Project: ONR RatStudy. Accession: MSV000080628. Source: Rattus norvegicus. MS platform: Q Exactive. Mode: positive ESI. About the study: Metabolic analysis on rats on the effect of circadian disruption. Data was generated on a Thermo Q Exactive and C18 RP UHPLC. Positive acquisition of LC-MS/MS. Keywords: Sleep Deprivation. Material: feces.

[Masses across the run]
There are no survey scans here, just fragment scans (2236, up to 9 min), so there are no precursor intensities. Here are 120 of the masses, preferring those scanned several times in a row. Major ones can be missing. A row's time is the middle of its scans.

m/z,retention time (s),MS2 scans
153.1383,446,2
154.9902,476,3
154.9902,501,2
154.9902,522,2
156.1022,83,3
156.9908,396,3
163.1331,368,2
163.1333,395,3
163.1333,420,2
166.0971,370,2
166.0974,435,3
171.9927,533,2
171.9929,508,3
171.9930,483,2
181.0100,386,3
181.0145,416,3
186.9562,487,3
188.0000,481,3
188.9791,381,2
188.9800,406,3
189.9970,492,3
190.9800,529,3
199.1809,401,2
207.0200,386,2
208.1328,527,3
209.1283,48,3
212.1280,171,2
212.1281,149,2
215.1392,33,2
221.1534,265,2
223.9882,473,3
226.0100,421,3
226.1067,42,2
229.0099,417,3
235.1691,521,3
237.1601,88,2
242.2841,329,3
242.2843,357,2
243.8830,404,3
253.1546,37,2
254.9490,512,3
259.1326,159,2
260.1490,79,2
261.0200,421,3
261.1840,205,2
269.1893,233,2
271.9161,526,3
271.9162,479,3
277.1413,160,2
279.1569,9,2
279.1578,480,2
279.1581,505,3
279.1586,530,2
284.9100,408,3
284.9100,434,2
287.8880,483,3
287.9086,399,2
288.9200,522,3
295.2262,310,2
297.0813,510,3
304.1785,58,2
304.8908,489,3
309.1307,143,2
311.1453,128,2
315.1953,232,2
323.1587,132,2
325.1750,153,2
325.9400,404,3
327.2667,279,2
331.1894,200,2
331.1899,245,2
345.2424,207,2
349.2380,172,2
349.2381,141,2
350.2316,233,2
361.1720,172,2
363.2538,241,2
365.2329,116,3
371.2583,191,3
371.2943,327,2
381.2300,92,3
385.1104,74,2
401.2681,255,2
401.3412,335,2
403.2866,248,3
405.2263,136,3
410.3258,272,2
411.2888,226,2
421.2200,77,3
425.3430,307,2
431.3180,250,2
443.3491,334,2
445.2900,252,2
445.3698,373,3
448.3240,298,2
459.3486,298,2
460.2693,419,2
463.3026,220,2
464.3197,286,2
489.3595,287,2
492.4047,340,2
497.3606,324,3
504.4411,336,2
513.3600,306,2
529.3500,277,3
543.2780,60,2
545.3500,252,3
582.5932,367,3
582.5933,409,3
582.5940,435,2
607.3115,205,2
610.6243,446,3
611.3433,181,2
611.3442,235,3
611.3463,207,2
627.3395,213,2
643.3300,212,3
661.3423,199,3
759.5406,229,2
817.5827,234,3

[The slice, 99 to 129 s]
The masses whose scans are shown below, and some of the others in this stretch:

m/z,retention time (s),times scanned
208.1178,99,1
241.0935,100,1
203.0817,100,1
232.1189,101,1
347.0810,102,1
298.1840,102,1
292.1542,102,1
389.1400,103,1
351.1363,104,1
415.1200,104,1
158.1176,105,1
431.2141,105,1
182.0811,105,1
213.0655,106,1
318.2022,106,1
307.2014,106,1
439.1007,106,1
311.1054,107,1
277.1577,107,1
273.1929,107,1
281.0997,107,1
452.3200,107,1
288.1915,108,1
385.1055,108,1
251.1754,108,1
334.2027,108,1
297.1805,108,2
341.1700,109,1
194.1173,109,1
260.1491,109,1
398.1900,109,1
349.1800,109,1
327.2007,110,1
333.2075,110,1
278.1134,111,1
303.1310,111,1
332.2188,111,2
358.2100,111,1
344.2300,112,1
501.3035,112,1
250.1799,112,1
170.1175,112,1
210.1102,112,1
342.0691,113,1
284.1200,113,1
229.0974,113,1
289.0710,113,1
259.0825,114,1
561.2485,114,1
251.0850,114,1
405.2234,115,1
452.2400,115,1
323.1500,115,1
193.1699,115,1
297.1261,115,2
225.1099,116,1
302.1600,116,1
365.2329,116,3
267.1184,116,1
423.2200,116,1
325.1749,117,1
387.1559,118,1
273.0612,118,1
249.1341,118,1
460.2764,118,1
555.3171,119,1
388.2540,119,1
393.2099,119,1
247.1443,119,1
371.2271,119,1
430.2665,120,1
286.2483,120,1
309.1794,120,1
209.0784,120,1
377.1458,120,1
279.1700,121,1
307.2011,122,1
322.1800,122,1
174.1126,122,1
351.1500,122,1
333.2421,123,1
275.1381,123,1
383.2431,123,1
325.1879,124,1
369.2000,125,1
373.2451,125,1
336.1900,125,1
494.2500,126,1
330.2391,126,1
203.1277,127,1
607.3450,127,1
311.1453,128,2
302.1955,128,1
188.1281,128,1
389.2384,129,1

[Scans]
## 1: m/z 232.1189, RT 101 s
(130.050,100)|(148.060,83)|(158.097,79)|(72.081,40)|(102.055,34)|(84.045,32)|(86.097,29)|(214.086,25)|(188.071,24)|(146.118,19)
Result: Ion C10H18NO5+, likely [M+H]+ of C10H17NO5; structure open. (p = 0.99). Likely class: Carboxylic acids and derivatives.
Fragment ions:
- m/z 72.081 C4H10N+
- m/z 84.045 C4H6NO+
- m/z 86.097 C5H12N+
- m/z 102.055 C4H8NO2+
- m/z 130.050 C5H8NO3+
- m/z 146.118 C7H16NO2+
- m/z 148.060 C5H10NO4+
Ranked candidates for C10H17NO5 [M+H]+:
- CC(C)CC(=O)NC(CCC(=O)O)C(=O)O 21%
- Glu-C5:0, CCCCC(=O)NC(CCC(=O)O)C(=O)O (in silico) 5%
- something else 74%

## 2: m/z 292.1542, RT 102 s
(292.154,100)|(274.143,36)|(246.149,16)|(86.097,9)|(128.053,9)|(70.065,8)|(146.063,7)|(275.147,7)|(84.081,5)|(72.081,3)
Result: Ion formula probably C16H22NO4+. (p = 0.88).
Fragment ions:
- m/z 70.065 C4H8N+
- m/z 72.081 C4H10N+
- m/z 84.081 C5H10N+
- m/z 86.097 C5H12N+
- m/z 246.149 C15H20NO2+
- m/z 274.143 C16H20NO3+
- m/z 292.154 C16H22NO4+ precursor

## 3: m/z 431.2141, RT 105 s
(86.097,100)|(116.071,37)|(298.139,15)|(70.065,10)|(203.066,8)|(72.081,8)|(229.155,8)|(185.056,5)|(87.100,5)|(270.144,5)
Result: Ion C18H31N4O8+, likely [M+H]+ of C18H30N4O8; structure open. (p = 0.95).
Fragment ions:
- m/z 70.065 C4H8N+
- m/z 72.081 C4H10N+
- m/z 86.097 C5H12N+
- m/z 116.071 C5H10NO2+
- m/z 185.056 C7H9N2O4+
- m/z 203.066 C7H11N2O5+
- m/z 229.155 C11H21N2O3+
- m/z 270.144 C12H20N3O4+
- m/z 298.139 C13H20N3O5+
Ranked candidates for C18H30N4O8 [M+H]+:
- CC(C)CC(NC(=O)C(CC(=O)O)NC(=O)C(N)CO)C(=O)N1CCCC1C(=O)O (in silico) 5%
- CC(C)CC(NC(=O)C(CO)NC(=O)C(N)CC(=O)O)C(=O)N1CCCC1C(=O)O (in silico) 4%
- CCC(C)C(NC(=O)C(CO)NC(=O)C(N)CC(=O)O)C(=O)N1CCCC1C(=O)O (in silico) 4%
- CCC(C)C(NC(=O)C(CC(=O)O)NC(=O)C(N)CO)C(=O)N1CCCC1C(=O)O (in silico) 3%
- something else 84%

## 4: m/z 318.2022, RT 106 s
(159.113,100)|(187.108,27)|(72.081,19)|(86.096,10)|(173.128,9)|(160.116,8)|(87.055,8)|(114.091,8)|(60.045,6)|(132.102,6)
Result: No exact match. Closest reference: ValylIsoleucine, CCC(C)C(NC(=O)C(N)C(C)C)C(=O)O ([M+H]+ 231.1703), shifted by +87.0320 (+C3H5NO2). 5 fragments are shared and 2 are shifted. Likely C14H27N3O5, observed as [M+H]+. Treat the relationship as a lead only.
Fragment ions:
- m/z 72.081 C4H10N+
- m/z 86.096 C5H12N+
- m/z 132.102 C6H14NO2+
- m/z 159.113 C7H15N2O2+
- m/z 173.128 C8H17N2O2+

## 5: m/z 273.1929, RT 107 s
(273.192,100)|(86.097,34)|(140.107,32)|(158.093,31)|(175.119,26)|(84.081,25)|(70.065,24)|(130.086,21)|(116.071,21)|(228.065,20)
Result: Ion C12H25N4O3+, likely [M+H]+ of C12H24N4O3; structure open. (p = 0.97). Likely class: Carboxylic acids and derivatives.
Fragment ions:
- m/z 70.065 C4H8N+
- m/z 84.081 C5H10N+
- m/z 86.097 C5H12N+
- m/z 116.071 C5H10NO2+
- m/z 130.086 C6H12NO2+
- m/z 140.107 C8H14NO+
- m/z 158.093 C6H12N3O2+
- m/z 175.119 C6H15N4O2+
- m/z 273.192 C12H25N4O3+ precursor

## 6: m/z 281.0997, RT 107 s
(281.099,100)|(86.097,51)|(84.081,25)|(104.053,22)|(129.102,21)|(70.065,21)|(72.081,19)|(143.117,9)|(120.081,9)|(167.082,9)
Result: Small ions: 120.081 C8H10N+, 86.097 C5H12N+, 84.081 C5H10N+, 72.081 C4H10N+, 70.065 C4H8N+. Formula candidates: C10H21N2O3S2+, score 0.37.

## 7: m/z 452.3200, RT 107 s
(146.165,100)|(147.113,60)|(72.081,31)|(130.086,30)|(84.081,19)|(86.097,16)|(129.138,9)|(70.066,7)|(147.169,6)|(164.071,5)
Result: Small ions: 147.113 C6H15N2O2+, 146.165 C7H20N3+, 129.138 C7H17N2+, 86.097 C5H12N+, 84.081 C5H10N+, 72.081 C4H10N+, 70.066 C4H8N+.

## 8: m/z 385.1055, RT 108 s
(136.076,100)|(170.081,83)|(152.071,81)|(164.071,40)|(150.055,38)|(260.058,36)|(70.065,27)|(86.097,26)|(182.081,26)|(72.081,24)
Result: Small ions: 86.097 C5H12N+, 72.081 C4H10N+, 70.065 C4H8N+. Formula candidates: C16H21N2O7S+, score 0.31.

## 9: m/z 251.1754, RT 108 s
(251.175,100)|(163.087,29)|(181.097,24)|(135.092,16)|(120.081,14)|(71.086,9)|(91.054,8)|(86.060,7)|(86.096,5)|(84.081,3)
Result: Ion C14H23N2O2+, likely [M+H]+ of C14H22N2O2; structure open. (p = 0.84).
Fragment ions:
- m/z 71.086 C5H11+
- m/z 84.081 C5H10N+
- m/z 86.060 C4H8NO+
- m/z 86.096 C5H12N+
- m/z 91.054 C7H7+
- m/z 120.081 C8H10N+
- m/z 135.092 C8H11N2+
- m/z 163.087 C9H11N2O+
- m/z 181.097 C9H13N2O2+
- m/z 251.175 C14H23N2O2+ precursor

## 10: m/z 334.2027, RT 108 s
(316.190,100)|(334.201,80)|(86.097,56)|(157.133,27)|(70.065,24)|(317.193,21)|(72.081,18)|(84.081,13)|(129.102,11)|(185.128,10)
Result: Tentatively Drotebanol, COc1ccc2c(c1OC)C13CCN(C)C(C2)C1(O)CCC(O)C3 (C19H27NO4, [M+H]+). (p = 0.70). Likely class: Phenanthrenes and derivatives.
Fragment ions:
- m/z 70.065 C4H8N+
- m/z 72.081 C4H10N+
- m/z 84.081 C5H10N+
- m/z 86.097 C5H12N+
- m/z 316.190 C19H26NO3+
- m/z 334.201 C19H28NO4+ precursor
Ranked candidates for C19H27NO4 [M+H]+:
- Drotebanol, COc1ccc2c(c1OC)C13CCN(C)C(C2)C1(O)CCC(O)C3 70%
- something else 30%

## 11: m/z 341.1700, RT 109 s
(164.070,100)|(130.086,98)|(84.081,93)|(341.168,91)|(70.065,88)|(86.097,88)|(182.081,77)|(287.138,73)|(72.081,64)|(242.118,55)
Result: Precursor loses 3 H2O to 287.138. Formula candidates: C16H25N2O6+, score 0.86. If right, neutral C16H24N2O6, [M+H]+. If C16H25N2O6+: fragments: 287.138 C16H19N2O3+, 242.118 C15H16NO2+, 182.081 C9H12NO3+, 164.070 C9H10NO2+, 130.086 C6H12NO2+, 86.097 C5H12N+, 84.081 C5H10N+, 72.081 C4H10N+, 70.065 C4H8N+.

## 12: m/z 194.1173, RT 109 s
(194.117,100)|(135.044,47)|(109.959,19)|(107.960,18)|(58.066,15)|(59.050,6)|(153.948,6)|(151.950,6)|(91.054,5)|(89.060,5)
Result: Ion C11H16NO2+, likely [M+H]+ of C11H15NO2; structure open. (p = 0.88).
Fragment ions:
- m/z 58.066 C3H8N+
- m/z 59.050 C3H7O+
- m/z 91.054 C7H7+
- m/z 135.044 C8H7O2+
- m/z 194.117 C11H16NO2+ precursor

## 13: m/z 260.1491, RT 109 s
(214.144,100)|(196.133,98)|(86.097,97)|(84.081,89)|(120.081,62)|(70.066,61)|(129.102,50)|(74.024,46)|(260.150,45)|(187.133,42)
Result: Ion C12H22NO5+, likely [M+H]+ of C12H21NO5; structure open. (p = 0.92).
Fragment ions:
- m/z 70.066 C4H8N+
- m/z 74.024 C2H4NO2+
- m/z 84.081 C5H10N+
- m/z 86.097 C5H12N+
- m/z 120.081 C8H10N+
- m/z 187.133 C10H19O3+
- m/z 196.133 C11H18NO2+
- m/z 214.144 C11H20NO3+
- m/z 260.150 C12H22NO5+ precursor

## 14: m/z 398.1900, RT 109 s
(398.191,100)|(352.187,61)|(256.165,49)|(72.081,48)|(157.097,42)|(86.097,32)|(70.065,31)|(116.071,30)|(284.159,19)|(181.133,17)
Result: Ion formula probably C18H28N3O7+. (p = 0.72).
Fragment ions:
- m/z 70.065 C4H8N+
- m/z 72.081 C4H10N+
- m/z 86.097 C5H12N+
- m/z 116.071 C5H10NO2+
- m/z 157.097 C7H13N2O2+
- m/z 181.133 C10H17N2O+
- m/z 256.165 C12H22N3O3+
- m/z 284.159 C13H22N3O4+
- m/z 352.187 C17H26N3O5+
- m/z 398.191 C18H28N3O7+ precursor

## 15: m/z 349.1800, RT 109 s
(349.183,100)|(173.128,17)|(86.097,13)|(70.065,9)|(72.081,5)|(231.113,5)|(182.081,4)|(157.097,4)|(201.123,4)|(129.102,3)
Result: Small ions: 86.097 C5H12N+, 72.081 C4H10N+, 70.065 C4H8N+. Formula candidates: C15H29N2O5S+, score 0.11.

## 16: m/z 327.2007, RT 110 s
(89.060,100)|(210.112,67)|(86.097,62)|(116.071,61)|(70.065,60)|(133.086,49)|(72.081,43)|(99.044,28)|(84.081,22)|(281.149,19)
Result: Small ions: 116.071 C5H10NO2+, 89.060 C4H9O2+, 86.097 C5H12N+, 84.081 C5H10N+, 72.081 C4H10N+, 70.065 C4H8N+.

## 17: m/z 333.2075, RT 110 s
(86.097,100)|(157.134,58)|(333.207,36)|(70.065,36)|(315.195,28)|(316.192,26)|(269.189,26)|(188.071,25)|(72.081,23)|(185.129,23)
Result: Small ions: 86.097 C5H12N+, 72.081 C4H10N+, 70.065 C4H8N+.

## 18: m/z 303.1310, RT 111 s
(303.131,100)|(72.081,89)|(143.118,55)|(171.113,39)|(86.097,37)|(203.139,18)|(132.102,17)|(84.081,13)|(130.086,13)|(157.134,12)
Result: Small ions: 157.134 C8H17N2O+, 86.097 C5H12N+, 84.081 C5H10N+, 72.081 C4H10N+. Formula candidates: C11H19N4O6+, score 0.11.

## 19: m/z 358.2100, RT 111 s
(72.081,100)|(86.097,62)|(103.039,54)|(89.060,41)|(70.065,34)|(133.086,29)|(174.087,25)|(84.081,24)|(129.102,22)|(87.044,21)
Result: Small ions: 103.039 C4H7O3+, 89.060 C4H9O2+, 87.044 C4H7O2+, 86.097 C5H12N+, 84.081 C5H10N+, 72.081 C4H10N+, 70.065 C4H8N+.

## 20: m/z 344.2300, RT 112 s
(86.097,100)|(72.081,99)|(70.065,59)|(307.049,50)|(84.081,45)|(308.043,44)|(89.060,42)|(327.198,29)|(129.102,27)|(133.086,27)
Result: Ion formula probably C15H30N5O4+. (p = 0.73).
Fragment ions:
- m/z 70.065 C4H8N+
- m/z 72.081 C4H10N+
- m/z 84.081 C5H10N+
- m/z 86.097 C5H12N+
- m/z 129.102 C6H13N2O+

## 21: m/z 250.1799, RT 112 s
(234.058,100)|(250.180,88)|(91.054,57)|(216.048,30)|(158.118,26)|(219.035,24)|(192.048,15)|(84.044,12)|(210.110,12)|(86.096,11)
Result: Ion C15H24NO2+, likely [M]+ of C15H24NO2; structure open.

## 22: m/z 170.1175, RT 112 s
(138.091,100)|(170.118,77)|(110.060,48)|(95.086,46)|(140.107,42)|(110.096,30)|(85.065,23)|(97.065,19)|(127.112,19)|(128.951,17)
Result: Ion C9H16NO2+, likely [M+H]+ of C9H15NO2; structure open. (p = 0.83).
Fragment ions:
- m/z 85.065 C5H9O+
- m/z 95.086 C7H11+
- m/z 97.065 C6H9O+
- m/z 110.060 C6H8NO+
- m/z 110.096 C7H12N+
- m/z 127.112 C8H15O+
- m/z 138.091 C8H12NO+
- m/z 140.107 C8H14NO+
- m/z 170.118 C9H16NO2+ precursor

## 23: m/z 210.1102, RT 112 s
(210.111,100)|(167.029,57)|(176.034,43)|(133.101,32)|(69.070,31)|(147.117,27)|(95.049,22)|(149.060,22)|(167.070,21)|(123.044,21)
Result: Composition C9H17NNaO3+; not identified further. This ion alone may not settle the call.

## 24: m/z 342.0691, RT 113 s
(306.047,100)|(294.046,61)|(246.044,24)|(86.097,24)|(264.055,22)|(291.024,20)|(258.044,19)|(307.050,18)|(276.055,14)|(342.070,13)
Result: Precursor loses 2 H2O to 306.047. Small ions: 86.097 C5H12N+.

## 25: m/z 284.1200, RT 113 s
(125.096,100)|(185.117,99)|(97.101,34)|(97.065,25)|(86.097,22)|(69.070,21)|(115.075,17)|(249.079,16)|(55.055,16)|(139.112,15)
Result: Small ions: 86.097 C5H12N+, 69.070 C5H9+, 55.055 C4H7+.

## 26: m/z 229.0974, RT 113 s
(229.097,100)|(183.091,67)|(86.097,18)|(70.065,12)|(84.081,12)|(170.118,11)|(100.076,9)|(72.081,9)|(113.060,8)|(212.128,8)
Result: Ion C13H13N2O2+, likely [M+H]+ of C13H12N2O2; structure open. (p = 0.75).
Fragment ions:
- m/z 70.065 C4H8N+
- m/z 113.060 C6H9O2+
- m/z 183.091 C12H11N2+
- m/z 229.097 C13H13N2O2+ precursor

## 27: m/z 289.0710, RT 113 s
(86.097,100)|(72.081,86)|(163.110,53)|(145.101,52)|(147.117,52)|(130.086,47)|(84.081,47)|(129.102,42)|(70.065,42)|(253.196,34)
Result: Small ions: 86.097 C5H12N+, 84.081 C5H10N+, 72.081 C4H10N+, 70.065 C4H8N+.

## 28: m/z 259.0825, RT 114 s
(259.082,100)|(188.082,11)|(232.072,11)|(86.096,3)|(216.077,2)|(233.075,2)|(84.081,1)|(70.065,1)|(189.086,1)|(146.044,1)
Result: Ion C12H11N4O3+, likely [M+H]+ of C12H10N4O3; structure open. (p = 0.83).
Fragment ions:
- m/z 188.082 C10H10N3O+
- m/z 216.077 C11H10N3O2+
- m/z 232.072 C11H10N3O3+
- m/z 259.082 C12H11N4O3+ precursor
Ranked candidates for C12H10N4O3 [M+H]+:
- 11-hydroxylumichrome, Cc1cc2nc3[nH]c(=O)[nH]c(=O)c3nc2cc1CO 17%
- 8-methoxy-7-methyl-1H-benzo[g]pteridine-2,4-dione, COc1cc2nc3[nH]c(=O)[nH]c(=O)c3nc2cc1C 4%
- 8-(hydroxymethyl)-7-methyl-1H-benzo[g]pteridine-2,4-dione, Cc1cc2nc3c(=O)[nH]c(=O)nc-3[nH]c2cc1CO (in silico) 3%
- something else 76%

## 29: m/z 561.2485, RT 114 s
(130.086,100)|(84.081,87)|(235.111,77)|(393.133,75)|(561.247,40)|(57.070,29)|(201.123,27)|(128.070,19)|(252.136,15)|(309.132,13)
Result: Ion formula probably C22H37N6O11+. This scan alone may not settle the call. (p = 0.60).
Fragment ions:
- m/z 57.070 C4H9+
- m/z 84.081 C5H10N+
- m/z 128.070 C6H10NO2+
- m/z 130.086 C6H12NO2+
- m/z 201.123 C9H17N2O3+
- m/z 235.111 C17H15O+
- m/z 561.247 C22H37N6O11+ precursor

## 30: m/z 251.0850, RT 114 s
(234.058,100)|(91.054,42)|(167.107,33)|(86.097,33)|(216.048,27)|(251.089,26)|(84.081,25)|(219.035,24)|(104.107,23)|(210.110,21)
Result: Ion C12H15N2O2S+, likely [M+H]+ of C12H14N2O2S; structure open. (p = 0.73).
Fragment ions:
- m/z 84.081 C5H10N+
- m/z 91.054 C7H7+
- m/z 216.048 C12H10NOS+
- m/z 219.035 C11H9NO2S+•
- m/z 234.058 C12H12NO2S+

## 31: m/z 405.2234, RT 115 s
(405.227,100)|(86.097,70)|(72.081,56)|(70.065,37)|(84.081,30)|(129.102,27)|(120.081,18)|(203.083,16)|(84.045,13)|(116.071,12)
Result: Small ions: 120.081 C8H10N+, 116.071 C5H10NO2+, 86.097 C5H12N+, 84.081 C5H10N+, 84.045 C4H6NO+, 72.081 C4H10N+, 70.065 C4H8N+.

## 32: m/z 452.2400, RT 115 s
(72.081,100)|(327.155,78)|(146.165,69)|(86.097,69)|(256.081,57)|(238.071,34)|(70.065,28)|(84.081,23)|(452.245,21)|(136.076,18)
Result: Small ions: 146.165 C7H20N3+, 86.097 C5H12N+, 84.081 C5H10N+, 72.081 C4H10N+, 70.065 C4H8N+.

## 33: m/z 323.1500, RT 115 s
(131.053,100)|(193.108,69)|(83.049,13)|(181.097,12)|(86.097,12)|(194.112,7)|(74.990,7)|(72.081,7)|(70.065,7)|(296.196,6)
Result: Small ions: 86.097 C5H12N+, 72.081 C4H10N+, 70.065 C4H8N+.

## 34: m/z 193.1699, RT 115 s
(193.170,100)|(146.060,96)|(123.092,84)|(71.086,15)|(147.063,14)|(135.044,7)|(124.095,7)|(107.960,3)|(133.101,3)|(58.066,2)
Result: Composition C12H21N2+; not identified further.

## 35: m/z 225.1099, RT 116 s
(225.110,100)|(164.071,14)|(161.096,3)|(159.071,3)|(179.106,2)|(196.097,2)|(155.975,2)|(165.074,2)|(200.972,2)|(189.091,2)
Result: Composition C10H18NaO4+; not identified further. This ion alone may not settle the call.

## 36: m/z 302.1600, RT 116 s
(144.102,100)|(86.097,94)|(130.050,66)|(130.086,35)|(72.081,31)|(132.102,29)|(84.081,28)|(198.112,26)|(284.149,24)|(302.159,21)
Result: Ion C14H24NO6+, likely [M+H]+ of C14H23NO6; structure open. (p = 0.90).
Fragment ions:
- m/z 72.081 C4H10N+
- m/z 84.081 C5H10N+
- m/z 86.097 C5H12N+
- m/z 130.050 C5H8NO3+
- m/z 130.086 C6H12NO2+
- m/z 132.102 C6H14NO2+
- m/z 144.102 C7H14NO2+
- m/z 198.112 C10H16NO3+
- m/z 284.149 C14H22NO5+
- m/z 302.159 C14H24NO6+ precursor

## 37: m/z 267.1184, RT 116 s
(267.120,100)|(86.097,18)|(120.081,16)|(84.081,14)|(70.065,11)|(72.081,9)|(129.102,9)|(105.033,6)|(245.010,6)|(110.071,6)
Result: Formula candidates: C9H19N2O7+, score 0.55. If right, neutral C9H18N2O7, [M+H]+. If C9H19N2O7+: assigned product ions: 129.102 C6H13N2O+, 120.081 C8H10N+, 105.033 C7H5O+, 86.097 C5H12N+, 84.081 C5H10N+, 72.081 C4H10N+, 70.065 C4H8N+.

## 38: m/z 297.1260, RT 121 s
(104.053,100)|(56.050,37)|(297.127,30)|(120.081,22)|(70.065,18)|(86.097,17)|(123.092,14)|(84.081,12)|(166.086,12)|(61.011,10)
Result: Tentative: H-Met-Phe-OH (C14H20N2O3S, [M+H]+), CSCCC(N)C(=O)NC(Cc1ccccc1)C(=O)O, or a close isomer. Class: Organic acids and derivatives > Carboxylic acids and derivatives.
Fragment ions:
- m/z 56.050 C3H6N+
- m/z 61.011 C2H5S+
- m/z 70.065 C4H8N+
- m/z 84.081 C5H10N+
- m/z 86.097 C5H12N+
- m/z 104.053 C4H10NS+
- m/z 120.081 C8H10N+
- m/z 166.086 C9H12NO2+
- m/z 297.127 C14H21N2O3S+ precursor

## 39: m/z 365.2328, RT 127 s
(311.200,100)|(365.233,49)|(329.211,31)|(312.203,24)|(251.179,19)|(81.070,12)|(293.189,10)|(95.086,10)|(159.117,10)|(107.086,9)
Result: Composition C21H33O5+; not identified further. (p = 1.00).
Fragment ions:
- m/z 81.070 C6H9+
- m/z 95.086 C7H11+
- m/z 107.086 C8H11+
- m/z 159.117 C12H15+
- m/z 251.179 C19H23+
- m/z 293.189 C21H25O+
- m/z 311.200 C21H27O2+
- m/z 329.211 C21H29O3+
- m/z 365.233 C21H33O5+ precursor

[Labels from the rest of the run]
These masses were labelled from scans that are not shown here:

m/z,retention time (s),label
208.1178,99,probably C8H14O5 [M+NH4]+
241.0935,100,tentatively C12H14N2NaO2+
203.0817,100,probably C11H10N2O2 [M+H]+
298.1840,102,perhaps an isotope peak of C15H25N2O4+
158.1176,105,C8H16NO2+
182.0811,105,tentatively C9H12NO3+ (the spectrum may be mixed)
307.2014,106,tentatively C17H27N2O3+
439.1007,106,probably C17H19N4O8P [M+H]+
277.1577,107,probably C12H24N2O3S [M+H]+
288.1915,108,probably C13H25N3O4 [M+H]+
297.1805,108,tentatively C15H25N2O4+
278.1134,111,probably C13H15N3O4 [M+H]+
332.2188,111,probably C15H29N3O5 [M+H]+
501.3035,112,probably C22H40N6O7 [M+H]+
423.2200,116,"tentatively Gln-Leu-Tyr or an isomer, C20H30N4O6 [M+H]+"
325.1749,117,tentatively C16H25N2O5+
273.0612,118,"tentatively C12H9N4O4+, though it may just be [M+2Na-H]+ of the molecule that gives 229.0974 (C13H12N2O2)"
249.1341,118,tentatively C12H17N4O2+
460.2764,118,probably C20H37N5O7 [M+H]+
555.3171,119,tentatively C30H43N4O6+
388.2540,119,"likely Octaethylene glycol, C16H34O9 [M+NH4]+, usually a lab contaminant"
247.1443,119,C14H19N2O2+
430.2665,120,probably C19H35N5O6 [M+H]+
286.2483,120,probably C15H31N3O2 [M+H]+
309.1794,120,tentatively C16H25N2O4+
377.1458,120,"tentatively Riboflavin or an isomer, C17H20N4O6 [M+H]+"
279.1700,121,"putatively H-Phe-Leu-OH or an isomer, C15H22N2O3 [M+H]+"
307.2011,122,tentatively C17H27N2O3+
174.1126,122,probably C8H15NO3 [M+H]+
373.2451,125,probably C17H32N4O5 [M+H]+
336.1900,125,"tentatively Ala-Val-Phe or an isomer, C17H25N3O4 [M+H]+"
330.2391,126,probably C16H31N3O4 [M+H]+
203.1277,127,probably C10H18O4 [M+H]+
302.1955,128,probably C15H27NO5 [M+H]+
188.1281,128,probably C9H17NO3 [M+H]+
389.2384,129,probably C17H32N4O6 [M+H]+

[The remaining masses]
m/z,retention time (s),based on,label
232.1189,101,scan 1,probably C10H17NO5 [M+H]+
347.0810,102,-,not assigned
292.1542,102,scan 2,tentatively C16H22NO4+
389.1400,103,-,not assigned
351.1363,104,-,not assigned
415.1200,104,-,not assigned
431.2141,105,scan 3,probably C18H30N4O8 [M+H]+
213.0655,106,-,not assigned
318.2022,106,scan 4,probably C14H27N3O5 [M+H]+
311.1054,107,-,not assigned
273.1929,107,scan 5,probably C12H24N4O3 [M+H]+
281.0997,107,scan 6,not assigned
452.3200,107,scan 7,not assigned
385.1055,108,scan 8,not assigned
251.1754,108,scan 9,probably C14H22N2O2 [M+H]+
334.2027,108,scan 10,"tentatively Drotebanol, C19H27NO4 [M+H]+"
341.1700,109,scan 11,not assigned
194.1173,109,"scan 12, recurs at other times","probably C11H15NO2 [M+H]+ (perhaps background, or a peak's tail)"
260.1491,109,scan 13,probably C12H21NO5 [M+H]+
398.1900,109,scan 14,tentatively C18H28N3O7+
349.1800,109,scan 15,not assigned
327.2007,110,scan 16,not assigned
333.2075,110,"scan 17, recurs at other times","not assigned (perhaps background, or a peak's tail)"
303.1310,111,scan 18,not assigned
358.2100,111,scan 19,not assigned
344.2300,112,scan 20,tentatively C15H30N5O4+
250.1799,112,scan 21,probably C15H24NO2 [M]+
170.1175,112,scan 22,probably C9H15NO2 [M+H]+
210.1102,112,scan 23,probably C9H17NNaO3+
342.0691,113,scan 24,not assigned
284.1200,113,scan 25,not assigned
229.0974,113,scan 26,probably C13H12N2O2 [M+H]+
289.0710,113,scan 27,not assigned
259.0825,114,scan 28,probably C12H10N4O3 [M+H]+
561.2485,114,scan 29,tentatively C22H37N6O11+
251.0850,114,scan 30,probably C12H14N2O2S [M+H]+
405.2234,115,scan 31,not assigned
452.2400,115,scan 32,not assigned
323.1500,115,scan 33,not assigned
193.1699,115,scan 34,probably C12H21N2+
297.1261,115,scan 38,"tentatively H-Met-Phe-OH or an isomer, C14H20N2O3S [M+H]+"
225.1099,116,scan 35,probably C10H18NaO4+
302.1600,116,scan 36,probably C14H23NO6 [M+H]+
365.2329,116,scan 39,C21H33O5+
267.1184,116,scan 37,not assigned
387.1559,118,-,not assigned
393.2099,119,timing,"probably [M+Na]+ of the molecule that gives 388.2540 (likely Octaethylene glycol), usually a lab contaminant"
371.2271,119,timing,"probably [M+H]+ of the molecule that gives 388.2540 (likely Octaethylene glycol), usually a lab contaminant"
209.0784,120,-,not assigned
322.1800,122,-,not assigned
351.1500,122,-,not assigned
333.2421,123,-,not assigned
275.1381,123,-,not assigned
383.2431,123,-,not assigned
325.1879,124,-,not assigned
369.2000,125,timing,probably [2M+Na]+ of the molecule that gives 174.1126 (C8H15NO3)
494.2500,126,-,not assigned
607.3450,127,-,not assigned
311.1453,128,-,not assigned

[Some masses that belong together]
- At 119 s, 3 masses probably come from one molecule, likely Octaethylene glycol (C16H34O9), usually a lab contaminant: 388.2540 [M+NH4]+, 371.2271 [M+H]+ and 393.2099 [M+Na]+.
- At 122 s, 2 masses probably come from one molecule, C8H15NO3: 174.1126 [M+H]+ and 369.2000 [2M+Na]+.